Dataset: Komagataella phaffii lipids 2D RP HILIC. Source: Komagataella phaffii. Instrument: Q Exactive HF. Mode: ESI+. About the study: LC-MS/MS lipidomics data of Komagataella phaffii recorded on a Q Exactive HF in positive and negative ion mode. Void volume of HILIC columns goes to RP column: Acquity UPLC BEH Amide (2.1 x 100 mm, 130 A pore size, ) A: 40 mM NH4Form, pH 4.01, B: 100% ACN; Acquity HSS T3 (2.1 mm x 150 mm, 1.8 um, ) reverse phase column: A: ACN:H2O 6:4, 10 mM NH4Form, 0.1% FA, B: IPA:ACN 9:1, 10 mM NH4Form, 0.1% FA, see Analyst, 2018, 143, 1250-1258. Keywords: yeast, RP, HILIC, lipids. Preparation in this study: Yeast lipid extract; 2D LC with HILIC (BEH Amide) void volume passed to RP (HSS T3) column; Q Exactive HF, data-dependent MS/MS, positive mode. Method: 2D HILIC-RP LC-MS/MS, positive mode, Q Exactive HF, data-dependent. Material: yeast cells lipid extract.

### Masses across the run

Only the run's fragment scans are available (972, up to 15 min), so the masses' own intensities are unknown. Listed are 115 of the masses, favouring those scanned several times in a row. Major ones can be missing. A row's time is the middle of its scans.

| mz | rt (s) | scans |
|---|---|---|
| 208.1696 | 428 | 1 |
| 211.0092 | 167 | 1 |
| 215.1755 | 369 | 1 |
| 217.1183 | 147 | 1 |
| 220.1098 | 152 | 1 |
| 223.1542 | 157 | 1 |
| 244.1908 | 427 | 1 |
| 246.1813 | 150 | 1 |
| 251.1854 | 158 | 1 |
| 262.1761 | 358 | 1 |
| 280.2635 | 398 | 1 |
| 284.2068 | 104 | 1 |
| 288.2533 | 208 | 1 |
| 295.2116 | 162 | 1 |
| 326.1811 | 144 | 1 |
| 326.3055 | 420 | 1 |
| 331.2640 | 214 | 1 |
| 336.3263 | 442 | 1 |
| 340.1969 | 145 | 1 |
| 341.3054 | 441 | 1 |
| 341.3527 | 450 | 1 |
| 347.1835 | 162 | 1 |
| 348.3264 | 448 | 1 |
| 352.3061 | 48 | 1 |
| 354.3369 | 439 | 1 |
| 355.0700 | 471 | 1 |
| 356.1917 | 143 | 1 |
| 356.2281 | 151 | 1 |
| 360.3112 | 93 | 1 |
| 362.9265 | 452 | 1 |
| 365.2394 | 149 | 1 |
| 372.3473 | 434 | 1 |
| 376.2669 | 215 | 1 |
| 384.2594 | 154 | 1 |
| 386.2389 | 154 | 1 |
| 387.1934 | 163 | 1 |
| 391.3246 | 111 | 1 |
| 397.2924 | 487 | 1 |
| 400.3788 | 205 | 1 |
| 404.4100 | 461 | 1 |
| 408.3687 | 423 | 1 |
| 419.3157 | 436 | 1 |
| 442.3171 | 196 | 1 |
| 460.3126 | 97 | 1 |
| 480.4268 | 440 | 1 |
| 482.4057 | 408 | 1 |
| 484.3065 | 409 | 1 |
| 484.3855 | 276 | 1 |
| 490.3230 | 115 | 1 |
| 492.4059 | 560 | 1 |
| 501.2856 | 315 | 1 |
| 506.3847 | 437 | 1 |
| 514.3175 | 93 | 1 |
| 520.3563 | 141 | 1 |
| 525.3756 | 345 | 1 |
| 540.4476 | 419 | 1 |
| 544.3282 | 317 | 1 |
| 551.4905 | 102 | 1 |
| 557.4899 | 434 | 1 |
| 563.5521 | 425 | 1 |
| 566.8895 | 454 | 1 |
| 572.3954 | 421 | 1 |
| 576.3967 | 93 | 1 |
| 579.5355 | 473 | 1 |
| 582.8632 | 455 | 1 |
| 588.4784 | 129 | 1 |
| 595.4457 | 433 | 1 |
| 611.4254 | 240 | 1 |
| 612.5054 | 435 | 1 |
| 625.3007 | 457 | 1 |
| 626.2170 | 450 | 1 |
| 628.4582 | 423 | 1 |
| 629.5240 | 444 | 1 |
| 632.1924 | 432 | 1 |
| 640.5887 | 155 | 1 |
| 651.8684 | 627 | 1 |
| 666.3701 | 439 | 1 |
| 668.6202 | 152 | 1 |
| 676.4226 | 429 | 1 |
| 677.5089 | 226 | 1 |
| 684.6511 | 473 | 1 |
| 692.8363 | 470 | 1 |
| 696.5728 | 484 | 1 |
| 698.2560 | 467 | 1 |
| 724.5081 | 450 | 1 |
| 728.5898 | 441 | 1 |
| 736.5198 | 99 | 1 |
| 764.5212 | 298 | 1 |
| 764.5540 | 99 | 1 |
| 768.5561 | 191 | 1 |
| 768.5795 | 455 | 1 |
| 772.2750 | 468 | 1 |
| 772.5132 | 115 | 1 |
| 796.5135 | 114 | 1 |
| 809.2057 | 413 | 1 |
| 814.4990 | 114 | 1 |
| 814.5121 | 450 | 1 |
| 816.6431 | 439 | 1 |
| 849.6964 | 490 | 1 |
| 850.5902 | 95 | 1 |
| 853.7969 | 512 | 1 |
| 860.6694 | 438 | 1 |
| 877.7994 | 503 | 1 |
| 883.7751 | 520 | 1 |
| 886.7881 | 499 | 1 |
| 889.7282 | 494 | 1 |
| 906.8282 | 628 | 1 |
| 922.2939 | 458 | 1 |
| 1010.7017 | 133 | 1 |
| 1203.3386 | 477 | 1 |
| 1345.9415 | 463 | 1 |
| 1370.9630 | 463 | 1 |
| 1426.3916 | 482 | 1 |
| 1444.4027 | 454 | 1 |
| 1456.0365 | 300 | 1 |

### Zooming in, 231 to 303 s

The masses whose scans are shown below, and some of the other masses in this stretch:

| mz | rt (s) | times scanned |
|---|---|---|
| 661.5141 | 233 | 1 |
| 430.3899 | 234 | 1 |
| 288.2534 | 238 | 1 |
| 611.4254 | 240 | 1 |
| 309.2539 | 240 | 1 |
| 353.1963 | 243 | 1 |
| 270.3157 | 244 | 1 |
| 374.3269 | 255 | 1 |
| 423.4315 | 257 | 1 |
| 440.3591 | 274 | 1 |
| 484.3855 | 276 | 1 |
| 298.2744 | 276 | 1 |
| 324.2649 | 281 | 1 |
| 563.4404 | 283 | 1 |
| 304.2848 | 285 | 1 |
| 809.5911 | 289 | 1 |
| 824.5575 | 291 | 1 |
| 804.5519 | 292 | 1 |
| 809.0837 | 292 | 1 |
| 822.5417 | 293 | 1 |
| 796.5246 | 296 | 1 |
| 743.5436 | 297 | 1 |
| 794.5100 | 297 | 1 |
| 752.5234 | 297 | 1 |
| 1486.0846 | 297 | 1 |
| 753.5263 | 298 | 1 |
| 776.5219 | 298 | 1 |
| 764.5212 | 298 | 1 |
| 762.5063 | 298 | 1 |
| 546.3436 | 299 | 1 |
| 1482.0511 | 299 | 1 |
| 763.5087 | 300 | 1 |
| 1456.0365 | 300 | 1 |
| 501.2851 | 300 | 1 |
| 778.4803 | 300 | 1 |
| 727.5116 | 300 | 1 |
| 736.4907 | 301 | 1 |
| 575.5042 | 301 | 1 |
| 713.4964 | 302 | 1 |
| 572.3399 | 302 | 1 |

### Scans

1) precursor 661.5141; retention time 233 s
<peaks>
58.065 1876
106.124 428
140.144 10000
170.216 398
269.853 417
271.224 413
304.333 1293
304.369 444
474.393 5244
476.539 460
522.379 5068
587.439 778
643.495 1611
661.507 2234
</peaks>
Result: By mass alone: 140.144 C9H18N+, 58.065 C3H8N+.

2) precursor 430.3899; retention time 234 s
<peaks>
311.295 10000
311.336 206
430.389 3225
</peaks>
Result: Best ion formula, uncertain: C25H52NO4+.
Peaks: 311.295 = C20H39O2+; 430.389 = C25H52NO4+ (precursor)

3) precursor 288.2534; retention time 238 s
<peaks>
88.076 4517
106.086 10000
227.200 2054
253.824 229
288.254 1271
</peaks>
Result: Lauryl diethanolamide, CCCCCCCCCCCC(=O)N(CCO)CCO or a close isomer (C16H33NO3, [M+H]+).
Peaks: 88.076 = C4H10NO+; 106.086 = C4H12NO2+; 227.200 = C14H27O2+ (C2H7NO lost); 288.254 = C16H34NO3+ (precursor)
Chance of each structure for C16H33NO3 [M+H]+: Lauryl diethanolamide, CCCCCCCCCCCC(=O)N(CCO)CCO 16%; none of these 84%

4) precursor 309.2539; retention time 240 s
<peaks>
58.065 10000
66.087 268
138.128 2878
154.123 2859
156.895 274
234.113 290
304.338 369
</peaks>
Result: Best ion formula, uncertain: C18H33N2O2+.
Peaks: 58.065 = C3H8N+; 138.128 = C9H16N+; 154.123 = C9H16NO+

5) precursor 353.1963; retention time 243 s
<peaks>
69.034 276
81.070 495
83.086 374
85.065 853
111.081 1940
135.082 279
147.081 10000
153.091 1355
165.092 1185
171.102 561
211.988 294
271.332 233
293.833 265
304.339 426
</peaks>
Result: Ion C19H29O6+, likely [M+H]+ of C19H28O6; structure open.
Peaks: 81.070 = C6H9+; 85.065 = C5H9O+; 111.081 = C7H11O+; 147.081 = C10H11O+; 153.091 = C9H13O2+; 165.092 = C10H13O2+; 171.102 = C9H15O3+

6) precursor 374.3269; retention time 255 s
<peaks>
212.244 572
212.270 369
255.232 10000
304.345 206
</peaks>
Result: Best ion formula, uncertain: C21H44NO4+.
Peaks: 255.232 = C16H31O2+

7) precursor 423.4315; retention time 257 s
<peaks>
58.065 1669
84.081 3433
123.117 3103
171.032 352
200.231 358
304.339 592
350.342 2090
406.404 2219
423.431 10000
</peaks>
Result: [M+H]+ of C27H54N2O; probably N-(2,2,6,6-tetramethylpiperidin-4-yl)octadecanamide, CCCCCCCCCCCCCCCCCC(=O)NC1CC(C)(C)NC(C)(C)C1 or a near isomer.
Peaks: 58.065 = C3H8N+; 84.081 = C5H10N+; 123.117 = C9H15+; 350.342 = C23H44NO+ (C4H11N lost); 406.404 = C27H52NO+ (NH3 lost); 423.431 = C27H55N2O+ (precursor)

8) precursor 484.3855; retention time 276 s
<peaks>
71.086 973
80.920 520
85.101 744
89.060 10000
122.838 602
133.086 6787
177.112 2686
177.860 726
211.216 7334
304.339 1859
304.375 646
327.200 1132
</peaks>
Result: Ion C24H54NO8+, likely [M+NH4]+ of C24H50O8; structure open. Class: Organooxygen compounds.
Peaks: 71.086 = C5H11+; 85.101 = C6H13+; 89.060 = C4H9O2+; 133.086 = C6H13O3+; 177.112 = C8H17O4+; 327.200 = C14H31O8+
Chance of each structure for C24H50O8 [M+NH4]+: CCCCCCCCCCOCCOCCOCCOCCOCCOCCOCCO 49%; CC(C)CCCCCCCOCCOCCOCCOCCOCCOCCOCCO 4%; none of these 47%

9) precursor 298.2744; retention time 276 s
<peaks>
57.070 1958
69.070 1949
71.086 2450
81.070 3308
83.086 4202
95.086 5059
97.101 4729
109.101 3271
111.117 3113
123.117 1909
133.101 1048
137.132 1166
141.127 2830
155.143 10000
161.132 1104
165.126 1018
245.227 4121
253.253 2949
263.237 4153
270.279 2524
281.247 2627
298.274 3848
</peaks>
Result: Composition C18H36NO2+; not identified further.
Peaks: 57.070 = C4H9+; 69.070 = C5H9+; 71.086 = C5H11+; 81.070 = C6H9+; 83.086 = C6H11+; 95.086 = C7H11+; 97.101 = C7H13+; 109.101 = C8H13+; 111.117 = C8H15+; 123.117 = C9H15+; 133.101 = C10H13+; 137.132 = C10H17+; 141.127 = C9H17O+; 155.143 = C10H19O+; 161.132 = C12H17+; 245.227 = C18H29+ (2 H2O + NH3 lost); 253.253 = C17H33O+ (CH3NO lost); 263.237 = C18H31O+ (H2O + NH3 lost); 270.279 = C17H36NO+ (CO lost); 281.247 = C18H33O2+ (NH3 lost); 298.274 = C18H36NO2+ (precursor)

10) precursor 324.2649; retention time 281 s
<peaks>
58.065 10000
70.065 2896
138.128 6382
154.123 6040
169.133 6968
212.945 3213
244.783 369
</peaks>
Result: Best ion formula, uncertain: C18H34N3O2+.
Peaks: 58.065 = C3H8N+; 70.065 = C4H8N+; 138.128 = C9H16N+; 154.123 = C9H16NO+; 169.133 = C9H17N2O+

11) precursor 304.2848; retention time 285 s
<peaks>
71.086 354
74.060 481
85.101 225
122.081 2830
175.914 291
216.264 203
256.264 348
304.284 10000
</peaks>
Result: Composition C17H38NO3+; not identified further.
Peaks: 71.086 = C5H11+; 74.060 = C3H8NO+; 85.101 = C6H13+; 122.081 = C4H12NO3+; 256.264 = C16H34NO+ (CH4O2 lost); 304.284 = C17H38NO3+ (precursor)
Chance of each structure for C17H38NO3 [M]+: CCCCCCCCCCCCC[N+](O)(CCO)CCO (in silico) 12%; none of these 88%

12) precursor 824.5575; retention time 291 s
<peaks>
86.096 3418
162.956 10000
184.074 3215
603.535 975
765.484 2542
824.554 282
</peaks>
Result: Mass differences fit C3H9N to 765.484. By mass alone: 86.096 C5H12N+.

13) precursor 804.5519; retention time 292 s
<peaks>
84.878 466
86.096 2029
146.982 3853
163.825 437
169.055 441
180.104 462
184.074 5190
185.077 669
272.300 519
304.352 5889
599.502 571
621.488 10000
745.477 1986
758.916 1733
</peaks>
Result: Best ion formula, uncertain: C44H80NNaO8P+. Class: Glycerophospholipids.
Peaks: 86.096 = C5H12N+; 146.982 = C2H5NaO4P+; 745.477 = C41H71NaO8P+ (C3H9N lost)

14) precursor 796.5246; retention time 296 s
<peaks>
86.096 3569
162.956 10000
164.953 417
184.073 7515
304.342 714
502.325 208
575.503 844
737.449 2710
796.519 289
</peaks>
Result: Best ion formula, uncertain: C42H80KNO8P+.
Peaks: 86.096 = C5H12N+; 162.956 = C2H5KO4P+; 575.503 = C37H67O4+; 737.449 = C39H71KO8P+ (C3H9N lost); 796.519 = C42H80KNO8P+ (precursor)

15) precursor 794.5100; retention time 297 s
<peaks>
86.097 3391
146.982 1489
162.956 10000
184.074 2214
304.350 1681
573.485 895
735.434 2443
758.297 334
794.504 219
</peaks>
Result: Probably PC 34:3, C42H78NO8P, as [M+K]+.
Peaks: 86.097 = C5H12N+; 162.956 = C2H5KO4P+; 735.434 = C39H69KO8P+ (C3H9N lost); 794.504 = C42H78KNO8P+ (precursor)

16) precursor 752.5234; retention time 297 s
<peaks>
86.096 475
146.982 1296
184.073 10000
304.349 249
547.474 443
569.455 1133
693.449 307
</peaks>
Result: Composition C40H76NNaO8P+; not identified further.
Peaks: 86.096 = C5H12N+; 146.982 = C2H5NaO4P+; 547.474 = C35H63O4+

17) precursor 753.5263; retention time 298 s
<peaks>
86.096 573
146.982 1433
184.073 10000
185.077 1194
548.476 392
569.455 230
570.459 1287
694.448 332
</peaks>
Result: Composition C40H76NNaO8P+; not identified further. What was isolated is the M+1 isotope of that ion.

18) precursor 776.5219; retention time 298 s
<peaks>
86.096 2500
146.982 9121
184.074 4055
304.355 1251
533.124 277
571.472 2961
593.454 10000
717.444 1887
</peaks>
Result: Tentatively the lipid PC 34:4 (C42H76NO8P, [M+Na]+).
Peaks: 86.096 = C5H12N+; 146.982 = C2H5NaO4P+; 717.444 = C39H67NaO8P+ (C3H9N lost)

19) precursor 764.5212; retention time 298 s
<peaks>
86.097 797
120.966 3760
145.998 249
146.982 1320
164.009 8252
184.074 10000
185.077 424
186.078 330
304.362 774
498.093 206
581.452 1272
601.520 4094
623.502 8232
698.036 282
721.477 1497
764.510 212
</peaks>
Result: Best ion formula, uncertain: C41H76NNaO8P+. Class: Glycerophospholipids.
Peaks: 86.097 = C5H12N+; 146.982 = C2H5NaO4P+; 164.009 = C2H8NNaO4P+; 721.477 = C39H71NaO8P+ (C2H5N lost)

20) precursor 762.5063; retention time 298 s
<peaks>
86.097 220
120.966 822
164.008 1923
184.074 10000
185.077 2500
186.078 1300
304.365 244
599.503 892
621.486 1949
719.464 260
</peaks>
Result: Best ion formula, uncertain: C41H74NNaO8P+. Class: Glycerophospholipids.
Peaks: 164.008 = C2H8NNaO4P+

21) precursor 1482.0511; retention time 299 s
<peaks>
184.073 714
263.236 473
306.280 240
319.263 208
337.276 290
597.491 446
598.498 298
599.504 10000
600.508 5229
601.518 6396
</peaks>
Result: Composition C80H152N2NaO16P2+; not identified further. Another ion of the same compound would help confirm this. Much of the strong signal is not assigned to this ion.

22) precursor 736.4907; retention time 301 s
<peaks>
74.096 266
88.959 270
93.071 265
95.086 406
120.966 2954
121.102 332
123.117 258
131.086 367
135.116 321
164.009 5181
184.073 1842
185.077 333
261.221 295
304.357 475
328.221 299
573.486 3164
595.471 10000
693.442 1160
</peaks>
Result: Composition C39H72NNaO8P+; not identified further. Class: Glycerophospholipids.
Peaks: 95.086 = C7H11+; 164.009 = C2H8NNaO4P+

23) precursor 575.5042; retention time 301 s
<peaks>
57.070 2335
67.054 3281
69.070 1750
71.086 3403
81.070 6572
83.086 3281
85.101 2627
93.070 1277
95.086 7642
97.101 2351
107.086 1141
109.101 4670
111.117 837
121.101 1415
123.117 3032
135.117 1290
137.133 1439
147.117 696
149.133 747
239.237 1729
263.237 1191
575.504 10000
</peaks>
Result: Composition C37H67O4+; not identified further. Class: Glycerolipids.
Peaks: 57.070 = C4H9+; 67.054 = C5H7+; 69.070 = C5H9+; 71.086 = C5H11+; 81.070 = C6H9+; 83.086 = C6H11+; 85.101 = C6H13+; 93.070 = C7H9+; 95.086 = C7H11+; 97.101 = C7H13+; 107.086 = C8H11+; 109.101 = C8H13+; 111.117 = C8H15+; 121.101 = C9H13+; 123.117 = C9H15+; 135.117 = C10H15+; 137.133 = C10H17+; 147.117 = C11H15+; 149.133 = C11H17+; 239.237 = C16H31O+; 263.237 = C18H31O+; 575.504 = C37H67O4+ (precursor)

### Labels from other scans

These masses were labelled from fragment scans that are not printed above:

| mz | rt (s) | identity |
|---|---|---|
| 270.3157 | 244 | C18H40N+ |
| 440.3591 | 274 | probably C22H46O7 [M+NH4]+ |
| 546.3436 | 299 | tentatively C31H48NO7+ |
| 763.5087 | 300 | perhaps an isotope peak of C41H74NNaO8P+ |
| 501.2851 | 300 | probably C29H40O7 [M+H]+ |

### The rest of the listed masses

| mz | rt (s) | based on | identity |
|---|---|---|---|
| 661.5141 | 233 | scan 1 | unassigned |
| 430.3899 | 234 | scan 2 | tentatively C25H52NO4+ |
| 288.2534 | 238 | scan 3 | Lauryl diethanolamide or an isomer, C16H33NO3 [M+H]+, usually a lab contaminant |
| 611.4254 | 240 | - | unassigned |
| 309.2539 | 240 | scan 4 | tentatively C18H33N2O2+ |
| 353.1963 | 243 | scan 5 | probably C19H28O6 [M+H]+ |
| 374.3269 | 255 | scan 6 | tentatively C21H44NO4+ |
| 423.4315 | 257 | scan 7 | likely N-(2,2,6,6-tetramethylpiperidin-4-yl)octadecanamide or an isomer, C27H54N2O [M+H]+, usually a lab contaminant |
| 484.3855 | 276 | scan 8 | probably C24H50O8 [M+NH4]+ |
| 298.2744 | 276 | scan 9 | C18H36NO2+ |
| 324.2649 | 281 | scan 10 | tentatively C18H34N3O2+ |
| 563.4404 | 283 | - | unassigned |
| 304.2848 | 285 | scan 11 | C17H38NO3+ |
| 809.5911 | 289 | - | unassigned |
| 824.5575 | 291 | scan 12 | unassigned |
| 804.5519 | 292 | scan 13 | tentatively C44H80NNaO8P+ |
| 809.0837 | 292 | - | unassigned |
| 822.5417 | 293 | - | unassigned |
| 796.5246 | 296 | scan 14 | tentatively C42H80KNO8P+ |
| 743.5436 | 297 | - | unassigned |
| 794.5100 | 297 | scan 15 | likely PC 34:3, C42H78NO8P [M+K]+ |
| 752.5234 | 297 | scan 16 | C40H76NNaO8P+ |
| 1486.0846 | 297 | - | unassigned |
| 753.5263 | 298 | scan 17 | perhaps an isotope peak of C40H76NNaO8P+ |
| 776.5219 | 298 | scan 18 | tentatively PC 34:4, C42H76NO8P [M+Na]+ |
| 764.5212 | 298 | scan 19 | tentatively C41H76NNaO8P+ |
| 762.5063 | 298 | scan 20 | tentatively C41H74NNaO8P+ |
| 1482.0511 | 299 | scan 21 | probably C80H152N2NaO16P2+ (the spectrum may be mixed) |
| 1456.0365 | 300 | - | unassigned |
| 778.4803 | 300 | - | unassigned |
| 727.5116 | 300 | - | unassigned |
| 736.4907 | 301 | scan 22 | C39H72NNaO8P+ |
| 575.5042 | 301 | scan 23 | C37H67O4+ |
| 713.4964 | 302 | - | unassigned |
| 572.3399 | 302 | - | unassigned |